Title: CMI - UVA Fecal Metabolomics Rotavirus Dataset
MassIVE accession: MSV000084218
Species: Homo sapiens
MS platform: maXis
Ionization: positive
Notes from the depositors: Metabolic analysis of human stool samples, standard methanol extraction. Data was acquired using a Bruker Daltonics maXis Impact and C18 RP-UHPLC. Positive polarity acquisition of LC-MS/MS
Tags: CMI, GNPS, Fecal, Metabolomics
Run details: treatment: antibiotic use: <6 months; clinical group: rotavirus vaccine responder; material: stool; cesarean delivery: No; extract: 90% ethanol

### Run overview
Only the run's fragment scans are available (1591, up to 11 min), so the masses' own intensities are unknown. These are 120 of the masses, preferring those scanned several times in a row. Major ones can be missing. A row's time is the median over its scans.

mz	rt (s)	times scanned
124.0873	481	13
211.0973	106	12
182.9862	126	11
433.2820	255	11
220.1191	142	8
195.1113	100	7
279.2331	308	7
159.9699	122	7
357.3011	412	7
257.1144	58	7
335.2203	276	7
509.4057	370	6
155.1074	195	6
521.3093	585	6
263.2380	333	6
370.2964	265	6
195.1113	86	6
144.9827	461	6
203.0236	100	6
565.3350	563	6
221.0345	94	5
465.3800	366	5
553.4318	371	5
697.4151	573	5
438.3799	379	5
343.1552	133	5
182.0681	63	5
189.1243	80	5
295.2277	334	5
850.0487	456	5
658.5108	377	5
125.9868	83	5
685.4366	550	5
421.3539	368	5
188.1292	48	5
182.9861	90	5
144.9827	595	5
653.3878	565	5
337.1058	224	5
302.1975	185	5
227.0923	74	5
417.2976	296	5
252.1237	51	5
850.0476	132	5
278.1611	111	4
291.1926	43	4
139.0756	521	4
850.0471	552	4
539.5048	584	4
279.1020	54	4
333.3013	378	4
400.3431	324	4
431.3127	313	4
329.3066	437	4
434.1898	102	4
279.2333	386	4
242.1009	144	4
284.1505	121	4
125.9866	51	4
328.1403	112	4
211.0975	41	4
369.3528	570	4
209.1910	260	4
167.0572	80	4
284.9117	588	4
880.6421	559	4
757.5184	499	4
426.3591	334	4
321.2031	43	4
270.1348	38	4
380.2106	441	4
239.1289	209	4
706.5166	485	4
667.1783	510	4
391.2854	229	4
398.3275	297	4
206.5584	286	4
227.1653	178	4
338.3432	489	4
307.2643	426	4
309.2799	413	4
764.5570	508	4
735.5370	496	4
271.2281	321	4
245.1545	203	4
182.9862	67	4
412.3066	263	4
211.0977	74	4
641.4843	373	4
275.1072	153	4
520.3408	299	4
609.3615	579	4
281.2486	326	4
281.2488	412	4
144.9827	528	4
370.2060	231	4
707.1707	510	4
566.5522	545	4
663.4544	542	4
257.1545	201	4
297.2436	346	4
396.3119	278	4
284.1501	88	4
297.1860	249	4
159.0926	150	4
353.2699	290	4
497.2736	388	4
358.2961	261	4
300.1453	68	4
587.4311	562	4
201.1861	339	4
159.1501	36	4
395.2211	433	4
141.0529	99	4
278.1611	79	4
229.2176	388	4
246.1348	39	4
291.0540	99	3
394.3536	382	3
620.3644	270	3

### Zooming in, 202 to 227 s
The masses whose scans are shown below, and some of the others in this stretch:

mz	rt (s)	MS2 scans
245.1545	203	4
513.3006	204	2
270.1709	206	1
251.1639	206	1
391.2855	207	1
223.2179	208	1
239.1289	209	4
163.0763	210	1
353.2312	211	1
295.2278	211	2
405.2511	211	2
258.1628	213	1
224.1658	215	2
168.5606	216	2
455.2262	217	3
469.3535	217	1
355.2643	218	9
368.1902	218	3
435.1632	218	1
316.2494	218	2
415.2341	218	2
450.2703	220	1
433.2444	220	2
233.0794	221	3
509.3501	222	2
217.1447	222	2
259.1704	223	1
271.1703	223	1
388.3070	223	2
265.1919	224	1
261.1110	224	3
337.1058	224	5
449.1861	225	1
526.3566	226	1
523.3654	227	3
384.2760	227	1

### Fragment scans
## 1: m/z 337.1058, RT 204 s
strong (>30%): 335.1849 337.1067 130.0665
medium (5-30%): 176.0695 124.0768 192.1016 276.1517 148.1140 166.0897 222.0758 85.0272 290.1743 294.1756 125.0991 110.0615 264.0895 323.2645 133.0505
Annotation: Ion formula C18H18NaO5+; adduct and structure open. This ion alone may not settle the call. Much of the strong signal is not assigned to this ion.

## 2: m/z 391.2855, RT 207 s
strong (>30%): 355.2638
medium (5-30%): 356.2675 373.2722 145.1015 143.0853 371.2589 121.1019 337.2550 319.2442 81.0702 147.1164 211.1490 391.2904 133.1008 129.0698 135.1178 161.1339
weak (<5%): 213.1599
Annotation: Ion formula C24H39O4+; adduct and structure open. (p = 1.00). Class: Steroids and steroid derivatives.
Assigned peaks: 391.2904: C24H39O4+ (precursor); 355.2638: C24H35O2+ (loss of 2 H2O); 337.2550: C24H33O+ (loss of 3 H2O); 319.2442: C24H31+; 211.1490: C16H19+; 161.1339: C12H17+; 147.1164: C11H15+; 145.1015: C11H13+; 143.0853: C11H11+; 135.1178: C10H15+; 133.1008: C10H13+; 129.0698: C10H9+; 121.1019: C9H13+; 81.0702: C6H9+

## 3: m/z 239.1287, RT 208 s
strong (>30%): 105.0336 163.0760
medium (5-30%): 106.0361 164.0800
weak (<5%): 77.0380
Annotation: Likely formula C13H18O4 ([M+H]+, ion C13H19O4+). (p = 0.99). Class: Benzene and substituted derivatives.
Assigned peaks: 163.0760: C10H11O2+ (loss of C3H8O2); 105.0336: C7H5O+

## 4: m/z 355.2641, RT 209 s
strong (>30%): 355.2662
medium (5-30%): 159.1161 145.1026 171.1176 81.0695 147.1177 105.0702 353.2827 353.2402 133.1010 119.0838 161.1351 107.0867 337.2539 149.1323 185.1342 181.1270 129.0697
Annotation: Ion formula C24H35O2+; adduct and structure open. (p = 0.99).
Assigned peaks: 355.2662: C24H35O2+ (precursor); 337.2539: C24H33O+ (loss of H2O); 185.1342: C14H17+; 171.1176: C13H15+; 149.1323: C11H17+; 147.1177: C11H15+; 145.1026: C11H13+; 133.1010: C10H13+; 129.0697: C10H9+; 107.0867: C8H11+; 105.0702: C8H9+; 81.0695: C6H9+

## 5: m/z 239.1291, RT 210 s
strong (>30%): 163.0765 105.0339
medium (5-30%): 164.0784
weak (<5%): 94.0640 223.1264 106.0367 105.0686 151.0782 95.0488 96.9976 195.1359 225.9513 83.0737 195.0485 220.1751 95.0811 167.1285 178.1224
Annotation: Likely formula C13H18O4 ([M+H]+, ion C13H19O4+). (p = 0.93). Class: Benzene and substituted derivatives. This scan alone may not settle the call.
Assigned peaks: 163.0765: C10H11O2+ (loss of C3H8O2); 105.0339: C7H5O+

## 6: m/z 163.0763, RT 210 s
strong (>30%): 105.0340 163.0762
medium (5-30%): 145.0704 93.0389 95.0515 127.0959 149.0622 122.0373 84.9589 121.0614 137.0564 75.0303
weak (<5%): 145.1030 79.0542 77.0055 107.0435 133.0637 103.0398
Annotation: Ion formula C10H11O2+; adduct and structure open. May be an in-source fragment. (p = 0.99).
Assigned peaks: 163.0762: C10H11O2+ (precursor); 105.0340: C7H5O+ (loss of C3H6O); 79.0542: C6H7+ (loss of C4H4O2)

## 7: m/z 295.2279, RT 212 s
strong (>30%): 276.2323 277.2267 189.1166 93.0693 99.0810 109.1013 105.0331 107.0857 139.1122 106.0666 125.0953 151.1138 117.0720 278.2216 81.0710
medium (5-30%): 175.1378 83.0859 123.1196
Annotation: Small ions: 109.1013 C8H13+, 107.0857 C8H11+, 99.0810 C6H11O+, 83.0859 C6H11+, 81.0710 C6H9+. Formula: undetermined. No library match.

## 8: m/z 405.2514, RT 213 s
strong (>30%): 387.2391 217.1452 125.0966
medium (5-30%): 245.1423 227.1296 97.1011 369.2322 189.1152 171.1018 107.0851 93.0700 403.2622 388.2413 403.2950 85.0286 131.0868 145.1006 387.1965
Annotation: Tentative composition C20H37O8+.
Assigned peaks: 387.2391: C20H35O7+ (loss of H2O); 227.1296: C12H19O4+; 217.1452: C11H21O4+; 171.1018: C9H15O3+; 131.0868: C10H11+; 125.0966: C8H13O+; 107.0851: C8H11+; 97.1011: C7H13+; 93.0700: C7H9+; 85.0286: C4H5O2+

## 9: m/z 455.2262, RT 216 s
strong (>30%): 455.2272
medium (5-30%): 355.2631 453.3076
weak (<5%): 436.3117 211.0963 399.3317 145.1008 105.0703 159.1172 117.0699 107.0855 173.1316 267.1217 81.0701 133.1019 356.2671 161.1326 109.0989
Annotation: Ion formula C21H36NaO9+; adduct and structure open. This ion alone may not settle the call.

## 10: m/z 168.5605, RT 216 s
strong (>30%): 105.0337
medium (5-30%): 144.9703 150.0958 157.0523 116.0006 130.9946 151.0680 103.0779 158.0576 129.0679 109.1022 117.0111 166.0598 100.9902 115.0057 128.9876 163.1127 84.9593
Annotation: Formula: undetermined. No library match.

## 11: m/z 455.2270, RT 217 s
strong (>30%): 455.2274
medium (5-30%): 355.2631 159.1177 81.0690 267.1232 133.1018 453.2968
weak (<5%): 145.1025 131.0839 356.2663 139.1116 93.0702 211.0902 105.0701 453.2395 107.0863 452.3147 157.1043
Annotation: Ion formula C21H36NaO9+; adduct and structure open. This ion alone may not settle the call.

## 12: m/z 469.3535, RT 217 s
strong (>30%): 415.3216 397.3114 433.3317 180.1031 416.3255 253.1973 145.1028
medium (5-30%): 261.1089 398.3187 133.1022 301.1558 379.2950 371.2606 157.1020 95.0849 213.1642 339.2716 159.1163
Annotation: Ion formula C27H49O6+; adduct and structure open. (p = 0.98). Class: Steroids and steroid derivatives.
Assigned peaks: 433.3317: C27H45O4+ (loss of 2 H2O); 415.3216: C27H43O3+ (loss of 3 H2O); 398.3187: C27H42O2+•; 397.3114: C27H41O2+; 371.2606: C24H35O3+; 253.1973: C19H25+; 213.1642: C16H21+; 157.1020: C12H13+; 133.1022: C10H13+
Candidates for C27H48O6 [M+H]+, with the chance of each: CC(CO)CCCC(C)C1C(O)C(O)C2C3C(O)C(O)C4CC(O)CCC4(C)C3CCC12C, p=0.10; 5alpha-cholestan-3beta,6alpha,8,15beta,16beta,26-hexol, CC(CO)CCCC(C)C1C(O)C(O)C2C1(C)CCC1C3(C)CCC(O)CC3C(O)CC12O, p=0.10; CC(CO)CCCC(C)C1C(O)C(O)C2C3CC(O)C4(O)CC(O)CCC4(C)C3CCC12C, p=0.10; 5alpha-cholestane-3beta,4beta,6beta,8,15beta,24-hexaol, CC(C)C(O)CCC(C)C1CC(O)C2C1(C)CCC1C3(C)CCC(O)C(O)C3C(O)CC12O, p=0.04; something else, p=0.66

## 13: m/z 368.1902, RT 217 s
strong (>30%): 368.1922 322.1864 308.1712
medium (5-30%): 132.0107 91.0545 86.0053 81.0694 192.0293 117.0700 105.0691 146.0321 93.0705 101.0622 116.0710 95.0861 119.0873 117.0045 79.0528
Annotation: Likely formula C19H29NO4S ([M+H]+, ion C19H30NO4S+). This scan alone may not settle the call. (p = 0.75).
Assigned peaks: 368.1922: C19H30NO4S+ (precursor); 322.1864: C18H28NO2S+ (loss of CH2O2); 192.0293: C9H6NO4+; 117.0700: C9H9+; 116.0710: C5H10NO2+; 95.0861: C7H11+; 93.0705: C7H9+; 91.0545: C7H7+; 86.0053: C3H4NS+; 81.0694: C6H9+

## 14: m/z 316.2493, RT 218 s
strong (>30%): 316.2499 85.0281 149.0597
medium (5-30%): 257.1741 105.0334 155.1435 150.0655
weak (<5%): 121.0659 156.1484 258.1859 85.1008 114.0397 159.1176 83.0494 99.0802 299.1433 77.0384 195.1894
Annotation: Lipid: CAR 10:0 (C17H33NO4, [M+H]+). The spectrum gives chain length, not branching or attachment site.
Assigned peaks: 316.2499: C17H34NO4+ (precursor); 155.1435: C10H19O+; 149.0597: C9H9O2+; 121.0659: C8H9O+; 105.0334: C7H5O+; 85.1008: C6H13+; 85.0281: C4H5O2+

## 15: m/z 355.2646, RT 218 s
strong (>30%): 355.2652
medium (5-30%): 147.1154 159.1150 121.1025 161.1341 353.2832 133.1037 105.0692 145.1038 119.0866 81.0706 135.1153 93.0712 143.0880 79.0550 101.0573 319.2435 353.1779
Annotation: Ion formula C24H35O2+; adduct and structure open.

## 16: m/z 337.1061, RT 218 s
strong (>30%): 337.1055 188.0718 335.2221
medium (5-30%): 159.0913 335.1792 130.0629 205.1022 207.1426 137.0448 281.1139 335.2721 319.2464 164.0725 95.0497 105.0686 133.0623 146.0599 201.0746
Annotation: Tentative composition C18H18NaO5+. This scan alone may not settle the call.

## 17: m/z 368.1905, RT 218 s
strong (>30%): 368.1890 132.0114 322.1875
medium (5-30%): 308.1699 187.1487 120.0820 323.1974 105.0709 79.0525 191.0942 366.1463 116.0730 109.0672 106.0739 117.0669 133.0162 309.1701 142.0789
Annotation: Tentative composition C19H30NO4S+. This scan alone may not settle the call.

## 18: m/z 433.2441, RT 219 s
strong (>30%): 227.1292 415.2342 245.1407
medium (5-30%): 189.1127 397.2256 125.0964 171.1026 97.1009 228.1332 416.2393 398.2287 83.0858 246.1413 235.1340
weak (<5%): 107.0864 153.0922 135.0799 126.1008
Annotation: Tentative composition C21H37O9+.
Assigned peaks: 415.2342: C21H35O8+ (loss of H2O); 397.2256: C21H33O7+ (loss of 2 H2O); 235.1340: C14H19O3+; 227.1292: C12H19O4+; 189.1127: C9H17O4+; 171.1026: C9H15O3+; 125.0964: C8H13O+; 107.0864: C8H11+; 97.1009: C7H13+; 83.0858: C6H11+

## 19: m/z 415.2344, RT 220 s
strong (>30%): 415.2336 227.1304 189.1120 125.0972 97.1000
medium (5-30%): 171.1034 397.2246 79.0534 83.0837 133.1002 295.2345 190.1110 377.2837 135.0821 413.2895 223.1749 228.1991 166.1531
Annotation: Ion formula C21H35O8+; adduct and structure open. This scan alone may not settle the call.

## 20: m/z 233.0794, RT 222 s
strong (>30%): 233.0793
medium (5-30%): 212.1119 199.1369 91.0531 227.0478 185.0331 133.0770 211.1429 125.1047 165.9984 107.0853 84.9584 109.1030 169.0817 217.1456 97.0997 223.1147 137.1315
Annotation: Tentative composition C11H14NaO4+. This scan alone may not settle the call.

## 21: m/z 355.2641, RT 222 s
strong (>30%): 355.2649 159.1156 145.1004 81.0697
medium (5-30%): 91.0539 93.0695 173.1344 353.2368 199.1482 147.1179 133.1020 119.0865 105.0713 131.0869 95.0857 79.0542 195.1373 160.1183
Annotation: Ion formula C24H35O2+; adduct and structure open.

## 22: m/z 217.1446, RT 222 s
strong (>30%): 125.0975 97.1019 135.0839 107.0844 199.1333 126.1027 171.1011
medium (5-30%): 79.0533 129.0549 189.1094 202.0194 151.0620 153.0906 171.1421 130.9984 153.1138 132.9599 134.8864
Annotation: Neutral losses: H2O to 199.1333. Small ions: 153.1138 C7H13N4+, 97.1019 C7H13+. Formula: undetermined. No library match.

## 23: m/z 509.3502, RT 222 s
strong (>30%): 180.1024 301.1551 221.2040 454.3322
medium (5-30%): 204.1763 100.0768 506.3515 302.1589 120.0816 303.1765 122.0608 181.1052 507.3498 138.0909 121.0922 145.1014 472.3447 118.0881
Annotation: Small ions: 145.1014 C11H13+, 122.0608 C7H8NO+, 120.0816 C8H10N+, 100.0768 C5H10NO+. Formula: undetermined. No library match.

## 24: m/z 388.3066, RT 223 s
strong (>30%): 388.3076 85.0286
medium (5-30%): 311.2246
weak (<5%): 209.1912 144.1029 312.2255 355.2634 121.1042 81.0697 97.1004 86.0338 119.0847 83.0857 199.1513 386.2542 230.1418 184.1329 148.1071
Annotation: Level 3: CAR 14:0;O | C21H41NO5 | [M+H]+. The places of the oxygens and of any double bond are not determined.
Assigned peaks: 388.3076: C21H42NO5+ (precursor); 209.1912: C14H25O+; 144.1029: C7H14NO2+; 85.0286: C4H5O2+; 81.0697: C6H9+

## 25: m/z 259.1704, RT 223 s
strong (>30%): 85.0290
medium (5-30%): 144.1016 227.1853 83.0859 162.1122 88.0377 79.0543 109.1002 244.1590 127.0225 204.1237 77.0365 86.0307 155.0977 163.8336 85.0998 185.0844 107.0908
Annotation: Tentative composition C17H23O2+. (p = 0.73).
Assigned peaks: 85.0290: C4H5O2+; 83.0859: C6H11+; 79.0543: C6H7+
Candidates for C17H22O2 [M+H]+, with the chance of each: 3,7-dimethylocta-1,6-dien-3-yl benzoate, C=CC(C)(CCC=C(C)C)OC(=O)c1ccccc1, p=0.25; something else, p=0.75

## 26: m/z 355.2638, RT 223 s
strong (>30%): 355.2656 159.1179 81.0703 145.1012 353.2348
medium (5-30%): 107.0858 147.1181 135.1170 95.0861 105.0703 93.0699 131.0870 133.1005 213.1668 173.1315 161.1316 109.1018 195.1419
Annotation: Ion formula C24H35O2+; adduct and structure open. (p = 0.91). Class: Steroids and steroid derivatives.
Assigned peaks: 355.2656: C24H35O2+ (precursor); 159.1179: C12H15+; 147.1181: C11H15+; 145.1012: C11H13+; 135.1170: C10H15+; 109.1018: C8H13+; 107.0858: C8H11+; 105.0703: C8H9+; 95.0861: C7H11+; 93.0699: C7H9+; 81.0703: C6H9+

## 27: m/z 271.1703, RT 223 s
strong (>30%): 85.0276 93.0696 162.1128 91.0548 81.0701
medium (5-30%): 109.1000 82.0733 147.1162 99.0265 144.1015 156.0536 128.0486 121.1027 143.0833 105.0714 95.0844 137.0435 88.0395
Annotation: Small ions: 93.0696 C7H9+, 91.0548 C7H7+, 81.0701 C6H9+. Formula: undetermined. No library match.

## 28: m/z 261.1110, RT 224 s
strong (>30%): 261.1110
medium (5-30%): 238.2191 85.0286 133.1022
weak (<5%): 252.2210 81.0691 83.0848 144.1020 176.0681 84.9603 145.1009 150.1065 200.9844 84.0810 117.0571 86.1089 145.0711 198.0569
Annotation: Small ions: 145.1009 C11H13+, 133.1022 C10H13+, 85.0286 C4H5O2+, 84.0810 C5H10N+. Formula: undetermined. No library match.

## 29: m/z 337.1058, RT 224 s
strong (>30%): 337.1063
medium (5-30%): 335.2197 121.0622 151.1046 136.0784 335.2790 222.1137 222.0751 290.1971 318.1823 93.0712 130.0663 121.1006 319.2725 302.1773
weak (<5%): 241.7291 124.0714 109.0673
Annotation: Tentative composition C18H18NaO5+. This scan alone may not settle the call.

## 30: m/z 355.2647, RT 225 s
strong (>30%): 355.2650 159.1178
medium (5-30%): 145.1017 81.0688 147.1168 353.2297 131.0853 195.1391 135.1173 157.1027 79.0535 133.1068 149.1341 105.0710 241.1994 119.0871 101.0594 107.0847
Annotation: Ion formula C24H35O2+; adduct and structure open.

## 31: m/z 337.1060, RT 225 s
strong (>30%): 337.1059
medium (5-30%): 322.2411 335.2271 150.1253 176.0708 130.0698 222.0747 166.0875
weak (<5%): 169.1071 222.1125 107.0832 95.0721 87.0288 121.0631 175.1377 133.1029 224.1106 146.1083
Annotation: Tentative composition C18H18NaO5+. This scan alone may not settle the call.

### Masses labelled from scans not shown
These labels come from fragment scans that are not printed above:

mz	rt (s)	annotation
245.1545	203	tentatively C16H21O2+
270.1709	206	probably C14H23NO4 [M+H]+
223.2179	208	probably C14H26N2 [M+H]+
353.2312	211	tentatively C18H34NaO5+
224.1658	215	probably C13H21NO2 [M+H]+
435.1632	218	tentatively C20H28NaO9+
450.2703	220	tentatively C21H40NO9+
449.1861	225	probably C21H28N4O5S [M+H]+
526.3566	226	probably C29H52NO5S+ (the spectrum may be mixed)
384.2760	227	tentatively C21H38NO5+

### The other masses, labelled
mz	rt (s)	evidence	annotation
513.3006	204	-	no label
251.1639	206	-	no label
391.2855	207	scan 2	C24H39O4+
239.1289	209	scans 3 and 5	probably C13H18O4 [M+H]+
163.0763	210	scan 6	C10H11O2+
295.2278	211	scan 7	no label
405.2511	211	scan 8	tentatively C20H37O8+
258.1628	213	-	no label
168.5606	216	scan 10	no label
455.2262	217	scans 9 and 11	probably C21H36NaO9+
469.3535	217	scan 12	C27H49O6+
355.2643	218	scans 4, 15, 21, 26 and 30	C24H35O2+
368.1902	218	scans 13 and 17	probably C19H29NO4S [M+H]+
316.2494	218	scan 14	CAR 10:0, C17H33NO4 [M+H]+
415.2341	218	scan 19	probably C21H35O8+
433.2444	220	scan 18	tentatively C21H37O9+
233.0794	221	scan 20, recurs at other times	tentatively C11H14NaO4+ (perhaps background, or a peak's tail)
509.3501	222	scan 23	no label
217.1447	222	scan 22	no label
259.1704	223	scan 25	tentatively C17H23O2+
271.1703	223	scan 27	no label
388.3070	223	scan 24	CAR 14:0;O, C21H41NO5 [M+H]+
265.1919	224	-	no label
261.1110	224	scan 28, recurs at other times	no label (perhaps background, or a peak's tail)
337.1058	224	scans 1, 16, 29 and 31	probably C18H18NaO5+ (the spectrum may be mixed)
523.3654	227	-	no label